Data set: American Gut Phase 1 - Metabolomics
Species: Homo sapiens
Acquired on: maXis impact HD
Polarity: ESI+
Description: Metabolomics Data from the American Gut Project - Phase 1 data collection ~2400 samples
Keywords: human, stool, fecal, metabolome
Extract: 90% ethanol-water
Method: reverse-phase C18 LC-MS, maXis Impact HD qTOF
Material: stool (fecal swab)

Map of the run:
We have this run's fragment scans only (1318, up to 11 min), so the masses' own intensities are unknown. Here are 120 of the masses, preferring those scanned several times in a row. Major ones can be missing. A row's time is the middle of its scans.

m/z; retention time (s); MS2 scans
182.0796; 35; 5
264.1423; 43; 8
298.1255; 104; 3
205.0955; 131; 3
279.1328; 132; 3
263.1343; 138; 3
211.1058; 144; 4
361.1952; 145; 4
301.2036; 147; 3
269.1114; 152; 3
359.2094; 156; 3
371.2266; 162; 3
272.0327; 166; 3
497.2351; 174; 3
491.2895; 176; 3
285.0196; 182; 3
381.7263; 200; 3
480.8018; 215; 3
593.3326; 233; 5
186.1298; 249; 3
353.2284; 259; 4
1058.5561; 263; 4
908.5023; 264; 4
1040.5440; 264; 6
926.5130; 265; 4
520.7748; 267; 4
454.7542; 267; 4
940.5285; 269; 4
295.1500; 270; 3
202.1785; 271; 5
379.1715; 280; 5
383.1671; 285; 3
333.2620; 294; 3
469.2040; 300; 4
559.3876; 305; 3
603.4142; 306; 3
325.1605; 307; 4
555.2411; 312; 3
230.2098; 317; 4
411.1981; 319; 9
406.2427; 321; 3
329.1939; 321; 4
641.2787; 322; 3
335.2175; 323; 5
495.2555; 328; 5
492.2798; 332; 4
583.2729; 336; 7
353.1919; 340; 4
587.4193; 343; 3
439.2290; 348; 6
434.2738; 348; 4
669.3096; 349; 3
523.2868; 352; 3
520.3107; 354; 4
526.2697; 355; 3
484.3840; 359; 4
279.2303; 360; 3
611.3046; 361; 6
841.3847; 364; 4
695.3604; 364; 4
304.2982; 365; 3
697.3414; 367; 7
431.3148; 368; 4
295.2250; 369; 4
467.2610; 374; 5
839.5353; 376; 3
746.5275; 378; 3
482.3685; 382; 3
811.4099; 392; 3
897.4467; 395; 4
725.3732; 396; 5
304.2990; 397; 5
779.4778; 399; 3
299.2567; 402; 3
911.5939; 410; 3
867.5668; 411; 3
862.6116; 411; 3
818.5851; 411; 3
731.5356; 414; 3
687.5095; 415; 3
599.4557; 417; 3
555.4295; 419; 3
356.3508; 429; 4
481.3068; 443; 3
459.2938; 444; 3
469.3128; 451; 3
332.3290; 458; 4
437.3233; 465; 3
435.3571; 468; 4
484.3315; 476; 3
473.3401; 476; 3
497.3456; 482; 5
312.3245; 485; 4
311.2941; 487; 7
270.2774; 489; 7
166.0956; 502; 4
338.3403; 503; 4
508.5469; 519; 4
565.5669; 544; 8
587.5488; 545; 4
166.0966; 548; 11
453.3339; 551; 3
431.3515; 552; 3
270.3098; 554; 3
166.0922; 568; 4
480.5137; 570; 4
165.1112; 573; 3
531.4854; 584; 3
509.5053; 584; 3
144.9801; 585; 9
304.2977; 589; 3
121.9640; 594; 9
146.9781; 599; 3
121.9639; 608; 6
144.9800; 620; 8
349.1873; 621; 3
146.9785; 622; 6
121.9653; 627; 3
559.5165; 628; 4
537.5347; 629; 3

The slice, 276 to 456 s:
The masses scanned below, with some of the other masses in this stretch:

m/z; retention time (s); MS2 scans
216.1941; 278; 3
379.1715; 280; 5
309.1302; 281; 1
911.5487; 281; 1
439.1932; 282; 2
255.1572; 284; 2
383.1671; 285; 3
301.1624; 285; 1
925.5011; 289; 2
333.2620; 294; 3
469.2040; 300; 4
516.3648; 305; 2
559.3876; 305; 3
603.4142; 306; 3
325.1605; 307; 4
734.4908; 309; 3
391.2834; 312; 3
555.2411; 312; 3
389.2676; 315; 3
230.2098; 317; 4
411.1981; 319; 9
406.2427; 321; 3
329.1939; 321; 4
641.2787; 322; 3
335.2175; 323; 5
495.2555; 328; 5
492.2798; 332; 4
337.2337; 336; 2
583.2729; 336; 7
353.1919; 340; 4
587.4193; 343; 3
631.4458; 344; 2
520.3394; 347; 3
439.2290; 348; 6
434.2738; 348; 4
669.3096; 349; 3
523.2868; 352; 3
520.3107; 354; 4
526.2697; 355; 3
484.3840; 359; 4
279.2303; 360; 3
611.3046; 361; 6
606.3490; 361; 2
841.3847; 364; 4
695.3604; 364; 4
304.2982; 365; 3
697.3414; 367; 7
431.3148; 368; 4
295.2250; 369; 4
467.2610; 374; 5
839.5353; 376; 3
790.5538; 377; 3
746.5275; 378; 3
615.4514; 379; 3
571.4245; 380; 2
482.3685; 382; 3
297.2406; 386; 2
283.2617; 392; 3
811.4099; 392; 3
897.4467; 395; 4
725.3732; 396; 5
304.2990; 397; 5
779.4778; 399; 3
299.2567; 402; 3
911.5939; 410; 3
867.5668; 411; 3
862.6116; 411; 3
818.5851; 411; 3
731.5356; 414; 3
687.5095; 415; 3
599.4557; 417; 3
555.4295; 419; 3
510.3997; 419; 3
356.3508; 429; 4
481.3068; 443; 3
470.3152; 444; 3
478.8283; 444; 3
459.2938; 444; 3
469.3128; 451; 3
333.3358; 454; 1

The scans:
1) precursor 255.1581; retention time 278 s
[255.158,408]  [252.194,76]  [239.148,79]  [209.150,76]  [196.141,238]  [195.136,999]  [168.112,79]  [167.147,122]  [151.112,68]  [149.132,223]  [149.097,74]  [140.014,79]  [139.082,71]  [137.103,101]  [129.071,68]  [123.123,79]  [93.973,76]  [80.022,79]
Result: Ion formula C12H24NaO4+; adduct and structure open. This scan alone may not settle the call. (p = 0.94).
Peak formulas, by exact mass:
149.097 C10H13O+
149.132 C11H17+
151.112 C10H15O+
209.150 C11H22NaO2+ loss of CH2O2
255.158 C12H24NaO4+ (precursor)

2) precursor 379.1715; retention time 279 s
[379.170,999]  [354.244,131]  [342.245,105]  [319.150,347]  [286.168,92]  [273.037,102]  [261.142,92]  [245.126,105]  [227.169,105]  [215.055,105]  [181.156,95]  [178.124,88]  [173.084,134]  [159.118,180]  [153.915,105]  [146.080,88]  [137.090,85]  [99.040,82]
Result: Ion formula probably C18H28NaO7+. This scan alone may not settle the call.

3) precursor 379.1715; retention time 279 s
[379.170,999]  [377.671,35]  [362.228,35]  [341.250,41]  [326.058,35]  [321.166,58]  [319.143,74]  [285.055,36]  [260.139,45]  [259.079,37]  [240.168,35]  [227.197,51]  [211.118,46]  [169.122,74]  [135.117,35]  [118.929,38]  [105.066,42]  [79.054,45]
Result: Ion formula probably C18H28NaO7+. This scan alone may not settle the call.

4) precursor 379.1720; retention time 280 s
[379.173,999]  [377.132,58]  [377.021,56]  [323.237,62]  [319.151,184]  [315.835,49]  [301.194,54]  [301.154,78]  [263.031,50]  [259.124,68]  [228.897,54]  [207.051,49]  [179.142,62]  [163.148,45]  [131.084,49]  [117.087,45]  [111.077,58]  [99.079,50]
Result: Ion formula probably C18H28NaO7+.

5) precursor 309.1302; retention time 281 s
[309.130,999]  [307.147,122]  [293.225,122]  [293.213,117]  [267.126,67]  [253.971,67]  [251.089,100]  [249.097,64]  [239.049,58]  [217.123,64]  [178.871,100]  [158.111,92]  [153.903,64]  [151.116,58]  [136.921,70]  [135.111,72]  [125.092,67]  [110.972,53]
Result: Ion formula probably C14H22NaO6+. This scan alone may not settle the call.

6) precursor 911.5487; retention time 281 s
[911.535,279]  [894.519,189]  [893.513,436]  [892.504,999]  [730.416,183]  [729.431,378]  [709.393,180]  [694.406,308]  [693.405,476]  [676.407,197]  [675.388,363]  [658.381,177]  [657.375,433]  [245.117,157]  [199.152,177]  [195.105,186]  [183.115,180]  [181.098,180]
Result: Ion formula probably C47H79N2O15+. (p = 0.58).
Structure candidates for C47H75NO15 [M+NH4]+, most likely first:
CC1C=CC=CC=CC=CC=CC=CC=CC(OC2OC(C)C(O)C(N)C2O)CC2OC(O)(CC(O)C(O)CCC(O)CC(O)CC(O)CC(=O)OC(C)C(C)C1O)CC(O)C2C 0.20
CC1C=CC=CC=CC=CC=CC=CC=CC(OC2OC(C)C(O)C(N)C2O)CC2OC(O)(CC(O)CC(O)C(O)CCC(O)CC(O)CC(=O)OC(C)C(C)C1O)CC(O)C2C 0.04
CC1C=CC=CCCC=CC=CC=CC=CC(OC2OC3C(O)C3C(N)C2O)CC2OC(O)(CC(O)C(O)CCC(O)CC(O)CC(O)CC(=O)OC(C)C(C)C1O)CC(O)C2C 0.03
something else 0.73
Peak formulas, by exact mass:
195.105 C14H13N+•
245.117 C15H17O3+
693.405 C34H61O14+
694.406 C36H58N2O11+•
709.393 C36H57N2O12+
729.431 C37H63NO13+•
730.416 C37H62O14+•
893.513 C47H75NO15+•
911.535 C47H79N2O15+ (precursor)

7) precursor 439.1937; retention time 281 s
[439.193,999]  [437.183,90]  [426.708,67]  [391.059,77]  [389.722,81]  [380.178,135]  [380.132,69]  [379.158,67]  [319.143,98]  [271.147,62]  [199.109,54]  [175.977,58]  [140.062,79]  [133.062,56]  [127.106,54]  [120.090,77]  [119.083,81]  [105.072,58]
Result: Ion formula probably C20H32NaO9+. This scan alone may not settle the call.

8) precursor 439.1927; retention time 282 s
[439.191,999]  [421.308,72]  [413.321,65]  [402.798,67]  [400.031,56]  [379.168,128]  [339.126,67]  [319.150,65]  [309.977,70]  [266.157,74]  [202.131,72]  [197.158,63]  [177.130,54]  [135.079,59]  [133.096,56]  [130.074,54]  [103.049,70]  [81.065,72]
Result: Ion formula C20H32NaO9+; adduct and structure open. This scan alone may not settle the call.

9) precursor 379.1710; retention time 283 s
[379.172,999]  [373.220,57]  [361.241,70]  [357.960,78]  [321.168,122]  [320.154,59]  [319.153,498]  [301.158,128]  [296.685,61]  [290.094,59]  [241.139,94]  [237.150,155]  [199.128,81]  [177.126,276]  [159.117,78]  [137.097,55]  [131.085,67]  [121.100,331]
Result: Likely formula C18H28O7 ([M+Na]+, ion C18H28NaO7+). This scan alone may not settle the call. (p = 0.92).
Peak formulas, by exact mass:
131.085 C10H11+
159.117 C12H15+
177.126 C12H17O+
319.153 C18H23O5+
379.172 C18H28NaO7+ (precursor)

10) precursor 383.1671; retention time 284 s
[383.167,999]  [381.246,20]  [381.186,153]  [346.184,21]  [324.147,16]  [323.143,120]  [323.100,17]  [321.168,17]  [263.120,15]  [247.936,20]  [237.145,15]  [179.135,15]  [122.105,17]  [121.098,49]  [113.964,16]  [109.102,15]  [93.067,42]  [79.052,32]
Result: Ion formula probably C17H28NaO8+.

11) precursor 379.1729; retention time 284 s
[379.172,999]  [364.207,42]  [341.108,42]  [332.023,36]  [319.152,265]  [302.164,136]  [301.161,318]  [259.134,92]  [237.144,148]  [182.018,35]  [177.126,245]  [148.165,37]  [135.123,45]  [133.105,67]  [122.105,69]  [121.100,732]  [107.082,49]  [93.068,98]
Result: Likely formula C18H28O7 ([M+Na]+, ion C18H28NaO7+).

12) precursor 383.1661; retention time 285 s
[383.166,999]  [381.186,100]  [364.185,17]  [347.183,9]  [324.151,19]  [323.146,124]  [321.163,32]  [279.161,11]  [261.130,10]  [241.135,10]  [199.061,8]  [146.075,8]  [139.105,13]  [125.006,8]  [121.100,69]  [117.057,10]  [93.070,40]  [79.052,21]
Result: Ion formula probably C17H28NaO8+. This scan alone may not settle the call.

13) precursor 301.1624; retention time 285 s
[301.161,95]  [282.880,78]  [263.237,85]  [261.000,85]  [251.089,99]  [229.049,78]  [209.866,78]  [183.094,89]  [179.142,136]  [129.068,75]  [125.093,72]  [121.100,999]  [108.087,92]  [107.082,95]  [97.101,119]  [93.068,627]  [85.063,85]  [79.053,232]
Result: Ion formula C15H25O6+; adduct and structure open. This scan alone may not settle the call. Some main peaks are unassigned, so the spectrum may be mixed.

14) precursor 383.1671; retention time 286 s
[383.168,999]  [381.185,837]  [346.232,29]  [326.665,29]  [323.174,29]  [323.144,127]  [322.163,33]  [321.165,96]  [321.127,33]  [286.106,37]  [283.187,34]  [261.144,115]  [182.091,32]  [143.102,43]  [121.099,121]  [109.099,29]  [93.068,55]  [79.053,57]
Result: Likely formula C17H28O8 ([M+Na]+, ion C17H28NaO8+).

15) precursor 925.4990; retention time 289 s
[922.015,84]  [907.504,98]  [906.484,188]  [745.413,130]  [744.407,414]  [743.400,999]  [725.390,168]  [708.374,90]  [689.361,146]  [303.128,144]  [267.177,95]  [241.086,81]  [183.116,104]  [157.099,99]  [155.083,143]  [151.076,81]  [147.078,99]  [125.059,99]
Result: [M+H]+ of C47H73NO17; probably Amphotericin B, CC1C=CC=CC=CC=CC=CC=CC=CC(OC2OC(C)C(O)C(N)C2O)CC2OC(O)(CC(O)CC(O)C(O)CCC(O)CC(O)CC(=O)OC(C)C(C)C1O)CC(O)C2C(=O)O or a near isomer. The selected precursor is its M+1 isotope peak. (p = 0.84)

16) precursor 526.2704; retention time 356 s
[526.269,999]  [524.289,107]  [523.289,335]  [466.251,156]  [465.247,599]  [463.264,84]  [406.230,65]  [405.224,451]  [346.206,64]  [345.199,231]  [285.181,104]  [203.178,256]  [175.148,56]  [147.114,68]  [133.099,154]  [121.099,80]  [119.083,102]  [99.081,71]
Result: Precursor loses C6H12O6 to 346.206. By mass alone: 99.081 C6H11O+.

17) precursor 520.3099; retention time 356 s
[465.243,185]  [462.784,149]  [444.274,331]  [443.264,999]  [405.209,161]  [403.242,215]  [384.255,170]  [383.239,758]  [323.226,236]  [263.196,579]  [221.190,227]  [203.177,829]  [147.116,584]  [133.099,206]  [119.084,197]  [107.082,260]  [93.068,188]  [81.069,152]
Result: Ion formula probably C25H46NO10+. This scan alone may not settle the call.

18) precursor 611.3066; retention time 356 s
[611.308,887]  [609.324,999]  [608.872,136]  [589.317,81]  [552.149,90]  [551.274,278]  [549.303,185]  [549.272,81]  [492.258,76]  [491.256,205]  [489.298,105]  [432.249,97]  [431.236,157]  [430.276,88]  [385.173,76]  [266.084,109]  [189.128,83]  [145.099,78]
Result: No annotation.

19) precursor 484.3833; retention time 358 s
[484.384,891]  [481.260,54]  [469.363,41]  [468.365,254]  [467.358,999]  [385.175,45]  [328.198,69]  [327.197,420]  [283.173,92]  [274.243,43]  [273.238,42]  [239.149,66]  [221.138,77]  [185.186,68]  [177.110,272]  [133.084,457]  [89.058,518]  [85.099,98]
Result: Ion formula probably C24H54NO8+. This scan alone may not settle the call.

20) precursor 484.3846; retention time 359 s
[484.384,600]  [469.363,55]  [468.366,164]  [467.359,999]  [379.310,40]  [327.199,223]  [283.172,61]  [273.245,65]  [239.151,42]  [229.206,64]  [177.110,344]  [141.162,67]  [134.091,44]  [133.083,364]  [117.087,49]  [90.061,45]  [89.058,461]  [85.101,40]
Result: Ion formula probably C24H54NO8+. This scan alone may not settle the call.

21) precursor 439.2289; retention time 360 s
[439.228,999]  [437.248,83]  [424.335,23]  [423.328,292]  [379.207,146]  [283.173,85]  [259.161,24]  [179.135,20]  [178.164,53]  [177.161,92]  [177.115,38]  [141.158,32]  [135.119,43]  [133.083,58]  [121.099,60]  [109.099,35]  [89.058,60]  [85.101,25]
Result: Likely formula C21H36O8 ([M+Na]+, ion C21H36NaO8+).

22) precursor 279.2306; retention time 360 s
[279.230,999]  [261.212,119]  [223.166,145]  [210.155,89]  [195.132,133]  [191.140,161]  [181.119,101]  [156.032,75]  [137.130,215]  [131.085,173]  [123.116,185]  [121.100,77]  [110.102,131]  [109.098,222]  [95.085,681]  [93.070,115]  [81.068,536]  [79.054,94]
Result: Tentatively the lipid FA 18:3 (C18H30O2, [M+H]+).

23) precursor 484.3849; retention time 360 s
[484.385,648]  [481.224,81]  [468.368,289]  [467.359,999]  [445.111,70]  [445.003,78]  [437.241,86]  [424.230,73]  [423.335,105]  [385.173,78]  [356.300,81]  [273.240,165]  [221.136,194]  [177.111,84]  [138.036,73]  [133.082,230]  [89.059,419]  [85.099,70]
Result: Ion formula probably C24H54NO8+. This scan alone may not settle the call. (p = 0.73).
Structure candidates for C24H50O8 [M+NH4]+, most likely first:
CCCCCCCCCCOCCOCCOCCOCCOCCOCCOCCO 0.30
CCCCCCC(CCC)OCCOCCOCCOCCOCCOCCOCCO 0.03
something else 0.67
Peak formulas, by exact mass:
89.059 C4H9O2+
177.111 C8H17O4+
467.359 C24H51O8+ loss of NH3
484.385 C24H54NO8+ (precursor)

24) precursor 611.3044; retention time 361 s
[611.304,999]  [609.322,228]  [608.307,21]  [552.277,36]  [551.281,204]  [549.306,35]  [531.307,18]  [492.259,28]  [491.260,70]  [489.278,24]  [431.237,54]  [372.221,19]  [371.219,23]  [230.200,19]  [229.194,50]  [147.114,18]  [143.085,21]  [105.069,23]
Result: Ion formula probably C29H48NaO12+. This scan alone may not settle the call. (p = 0.80).
Peak formulas, by exact mass:
105.069 C8H9+
143.085 C11H11+
229.194 C17H25+
371.219 C21H32NaO4+
431.237 C23H36NaO6+
489.278 C26H42NaO7+
551.281 C27H44NaO10+ loss of C2H4O2
611.304 C29H48NaO12+ (precursor)

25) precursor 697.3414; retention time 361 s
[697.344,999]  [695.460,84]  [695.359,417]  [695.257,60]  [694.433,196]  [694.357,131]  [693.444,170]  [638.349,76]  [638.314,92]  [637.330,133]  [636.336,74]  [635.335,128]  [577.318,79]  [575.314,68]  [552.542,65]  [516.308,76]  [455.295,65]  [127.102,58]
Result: Ion formula probably C33H54NaO14+. This scan alone may not settle the call.

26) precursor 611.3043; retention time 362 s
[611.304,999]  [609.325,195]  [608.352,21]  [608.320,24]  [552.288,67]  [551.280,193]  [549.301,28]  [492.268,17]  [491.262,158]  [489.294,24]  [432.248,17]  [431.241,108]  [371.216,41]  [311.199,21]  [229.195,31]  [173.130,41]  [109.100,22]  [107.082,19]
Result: Ion formula probably C29H48NaO12+. This scan alone may not settle the call. (p = 0.80).
Peak formulas, by exact mass:
229.195 C17H25+
431.241 C23H36NaO6+
549.301 C28H46NaO9+ loss of CH2O3
551.280 C27H44NaO10+ loss of C2H4O2
552.288 C27H45NaO10+•
611.304 C29H48NaO12+ (precursor)

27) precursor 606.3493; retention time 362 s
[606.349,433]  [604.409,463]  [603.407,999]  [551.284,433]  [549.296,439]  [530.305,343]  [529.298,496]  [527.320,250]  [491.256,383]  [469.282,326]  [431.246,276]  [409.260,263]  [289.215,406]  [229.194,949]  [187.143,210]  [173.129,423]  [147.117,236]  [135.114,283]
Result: Ion formula probably C29H52NO12+. This scan alone may not settle the call.

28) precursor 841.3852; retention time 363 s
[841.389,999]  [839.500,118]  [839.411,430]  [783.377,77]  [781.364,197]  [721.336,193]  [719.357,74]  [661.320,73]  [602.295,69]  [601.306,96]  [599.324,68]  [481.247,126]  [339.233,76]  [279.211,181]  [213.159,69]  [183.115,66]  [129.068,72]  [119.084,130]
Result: Precursor loses C2H4O2 to 781.364, C6H12O6 to 661.320.

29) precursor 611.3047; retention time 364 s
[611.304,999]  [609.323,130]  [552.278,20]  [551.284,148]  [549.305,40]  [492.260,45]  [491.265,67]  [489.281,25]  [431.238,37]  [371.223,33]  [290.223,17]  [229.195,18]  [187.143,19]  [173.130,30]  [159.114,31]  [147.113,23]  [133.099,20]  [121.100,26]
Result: Ion formula probably C29H48NaO12+. This scan alone may not settle the call. (p = 0.80).
Peak formulas, by exact mass:
229.195 C17H25+
431.238 C23H36NaO6+
491.265 C27H39O8+
549.305 C28H46NaO9+ loss of CH2O3
611.304 C29H48NaO12+ (precursor)

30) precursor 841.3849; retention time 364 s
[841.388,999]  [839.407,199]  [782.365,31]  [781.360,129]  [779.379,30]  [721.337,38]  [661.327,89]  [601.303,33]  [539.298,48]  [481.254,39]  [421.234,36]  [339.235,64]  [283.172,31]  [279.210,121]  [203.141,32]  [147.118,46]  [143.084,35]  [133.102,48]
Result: Precursor loses C2H4O2 to 781.360. By mass alone: 133.102 C10H13+.

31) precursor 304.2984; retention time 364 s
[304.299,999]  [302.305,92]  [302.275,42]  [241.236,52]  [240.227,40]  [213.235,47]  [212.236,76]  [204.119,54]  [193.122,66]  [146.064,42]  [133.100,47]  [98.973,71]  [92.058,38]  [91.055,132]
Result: Ion formula C21H38N+; adduct and structure open. This scan alone may not settle the call.

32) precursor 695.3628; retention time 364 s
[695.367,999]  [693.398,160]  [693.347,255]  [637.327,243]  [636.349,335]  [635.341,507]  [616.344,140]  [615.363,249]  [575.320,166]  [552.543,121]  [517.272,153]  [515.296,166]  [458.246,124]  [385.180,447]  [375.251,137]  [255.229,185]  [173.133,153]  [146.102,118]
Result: Ion formula probably C36H55O13+. This scan alone may not settle the call.

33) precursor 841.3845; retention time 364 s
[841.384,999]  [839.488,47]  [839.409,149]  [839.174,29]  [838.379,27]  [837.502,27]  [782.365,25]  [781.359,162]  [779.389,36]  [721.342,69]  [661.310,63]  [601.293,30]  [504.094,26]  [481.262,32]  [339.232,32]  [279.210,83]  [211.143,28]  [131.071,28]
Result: Ion formula probably C39H62NaO18+. Another ion of the same compound would help confirm this.

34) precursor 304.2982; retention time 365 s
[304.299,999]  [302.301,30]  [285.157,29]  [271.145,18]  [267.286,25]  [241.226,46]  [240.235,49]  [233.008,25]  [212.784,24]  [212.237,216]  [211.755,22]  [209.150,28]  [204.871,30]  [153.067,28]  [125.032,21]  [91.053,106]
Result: [M]+ of C21H38N; a weak lead is Benzododecinium, CCCCCCCCCCCC[N+](C)(C)Cc1ccccc1 or something close to it.

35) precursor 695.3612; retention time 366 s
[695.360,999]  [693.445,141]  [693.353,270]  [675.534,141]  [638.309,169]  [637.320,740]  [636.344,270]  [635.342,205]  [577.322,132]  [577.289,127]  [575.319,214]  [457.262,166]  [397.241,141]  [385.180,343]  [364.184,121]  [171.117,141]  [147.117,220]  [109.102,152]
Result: Ion formula probably C36H55O13+. This scan alone may not settle the call. (p = 0.81).
Peak formulas, by exact mass:
109.102 C8H13+
147.117 C11H15+
171.117 C13H15+
397.241 C18H37O9+
457.262 C20H41O11+
575.319 C32H47O9+
577.322 C28H49O12+
635.342 C34H51O11+ loss of C2H4O2
637.320 C33H49O12+ loss of C3H6O

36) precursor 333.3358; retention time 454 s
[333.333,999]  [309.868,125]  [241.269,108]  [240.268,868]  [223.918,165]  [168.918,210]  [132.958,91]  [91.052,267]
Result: Ion formula probably C23H42N+. The selected precursor is its M+1 isotope peak.

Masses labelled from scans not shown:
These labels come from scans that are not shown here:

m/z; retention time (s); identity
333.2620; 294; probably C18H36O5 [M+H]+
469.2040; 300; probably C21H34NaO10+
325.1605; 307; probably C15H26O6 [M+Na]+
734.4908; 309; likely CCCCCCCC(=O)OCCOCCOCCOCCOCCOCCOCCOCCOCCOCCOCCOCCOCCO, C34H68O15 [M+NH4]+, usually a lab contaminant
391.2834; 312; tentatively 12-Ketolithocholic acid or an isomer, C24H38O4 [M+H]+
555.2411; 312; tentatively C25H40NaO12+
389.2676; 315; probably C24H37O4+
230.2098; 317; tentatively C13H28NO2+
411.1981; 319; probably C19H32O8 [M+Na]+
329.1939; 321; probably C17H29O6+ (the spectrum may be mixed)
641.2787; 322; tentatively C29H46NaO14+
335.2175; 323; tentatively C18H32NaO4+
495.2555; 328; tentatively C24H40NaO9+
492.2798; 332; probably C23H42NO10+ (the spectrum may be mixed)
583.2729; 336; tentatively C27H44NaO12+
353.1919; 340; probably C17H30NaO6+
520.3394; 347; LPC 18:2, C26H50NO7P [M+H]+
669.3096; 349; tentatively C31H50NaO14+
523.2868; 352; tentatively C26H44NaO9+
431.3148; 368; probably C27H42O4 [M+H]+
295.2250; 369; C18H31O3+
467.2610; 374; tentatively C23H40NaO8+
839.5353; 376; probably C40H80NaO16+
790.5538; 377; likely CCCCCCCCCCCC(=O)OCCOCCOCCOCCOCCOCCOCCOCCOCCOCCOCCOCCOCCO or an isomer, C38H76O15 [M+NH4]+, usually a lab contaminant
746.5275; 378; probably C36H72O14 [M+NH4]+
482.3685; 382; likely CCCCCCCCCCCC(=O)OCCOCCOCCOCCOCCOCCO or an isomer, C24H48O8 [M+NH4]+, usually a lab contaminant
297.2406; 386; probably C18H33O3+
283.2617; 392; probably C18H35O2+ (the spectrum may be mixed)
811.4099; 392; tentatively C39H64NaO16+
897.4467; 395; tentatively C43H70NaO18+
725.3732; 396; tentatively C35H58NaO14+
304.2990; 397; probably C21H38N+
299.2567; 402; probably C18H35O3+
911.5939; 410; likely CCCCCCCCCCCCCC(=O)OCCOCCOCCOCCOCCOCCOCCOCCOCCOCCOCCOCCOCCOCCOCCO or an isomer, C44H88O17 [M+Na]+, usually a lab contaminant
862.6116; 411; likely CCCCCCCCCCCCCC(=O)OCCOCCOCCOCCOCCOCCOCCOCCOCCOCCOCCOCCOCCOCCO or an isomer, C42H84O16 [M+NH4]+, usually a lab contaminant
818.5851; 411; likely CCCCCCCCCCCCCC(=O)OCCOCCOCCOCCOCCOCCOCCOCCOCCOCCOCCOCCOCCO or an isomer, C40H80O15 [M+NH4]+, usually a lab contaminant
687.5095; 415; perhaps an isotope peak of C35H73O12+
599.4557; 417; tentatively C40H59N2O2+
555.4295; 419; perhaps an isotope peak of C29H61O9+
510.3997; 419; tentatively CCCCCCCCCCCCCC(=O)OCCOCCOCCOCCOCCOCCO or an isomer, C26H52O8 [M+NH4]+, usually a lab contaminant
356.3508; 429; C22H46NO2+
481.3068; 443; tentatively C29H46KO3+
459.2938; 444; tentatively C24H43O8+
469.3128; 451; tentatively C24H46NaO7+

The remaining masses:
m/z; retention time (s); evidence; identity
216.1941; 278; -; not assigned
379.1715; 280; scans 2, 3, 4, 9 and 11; probably C18H28O7 [M+Na]+
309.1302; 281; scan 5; tentatively C14H22NaO6+
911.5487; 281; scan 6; tentatively C47H79N2O15+
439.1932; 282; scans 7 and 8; tentatively C20H32NaO9+
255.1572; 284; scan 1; probably C12H24NaO4+
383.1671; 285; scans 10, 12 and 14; probably C17H28O8 [M+Na]+
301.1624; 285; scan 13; probably C15H25O6+ (the spectrum may be mixed)
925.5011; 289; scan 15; perhaps an isotope peak of C47H74NO17+
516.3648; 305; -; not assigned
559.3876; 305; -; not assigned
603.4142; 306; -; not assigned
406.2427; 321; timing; probably [M+NH4]+ of the molecule that gives 411.1981 (C19H32O8)
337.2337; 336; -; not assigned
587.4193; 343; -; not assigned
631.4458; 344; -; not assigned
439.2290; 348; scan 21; probably C21H36O8 [M+Na]+
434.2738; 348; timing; probably [M+NH4]+ of the molecule that gives 439.2290 (C21H36O8)
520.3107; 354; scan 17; tentatively C25H46NO10+
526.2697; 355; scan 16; not assigned
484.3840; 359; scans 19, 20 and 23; tentatively C24H54NO8+
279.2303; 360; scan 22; tentatively FA 18:3, C18H30O2 [M+H]+
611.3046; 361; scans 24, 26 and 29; tentatively C29H48NaO12+
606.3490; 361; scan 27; tentatively C29H52NO12+
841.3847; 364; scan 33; tentatively C39H62NaO18+
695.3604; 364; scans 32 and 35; tentatively C36H55O13+
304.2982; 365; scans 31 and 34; tentatively Benzododecinium or an isomer, C21H38N [M]+, usually a lab contaminant
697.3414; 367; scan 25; tentatively C33H54NaO14+
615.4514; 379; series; likely an ethoxylated polymer, one of a series with steps of C2H4O
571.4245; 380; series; likely an ethoxylated polymer, one of a series with steps of C2H4O
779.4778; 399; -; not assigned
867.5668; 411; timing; probably [M+Na]+ of the molecule that gives 862.6116 (C42H84O16), usually a lab contaminant
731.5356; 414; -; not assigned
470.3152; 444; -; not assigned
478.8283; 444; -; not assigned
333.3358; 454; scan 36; perhaps an isotope peak of C23H42N+

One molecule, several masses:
- At 319 s, 2 masses probably come from one molecule, C19H32O8: 411.1981 [M+Na]+ and 406.2427 [M+NH4]+.
- At 348 s, 2 masses probably come from one molecule, C21H36O8: 439.2290 [M+Na]+ and 434.2738 [M+NH4]+.
- At 411 s, 2 masses probably come from one molecule, likely CCCCCCCCCCCCCC(=O)OCCOCCOCCOCCOCCOCCOCCOCCOCCOCCOCCOCCOCCOCCO or an isomer (C42H84O16), usually a lab contaminant: 862.6116 [M+NH4]+ and 867.5668 [M+Na]+.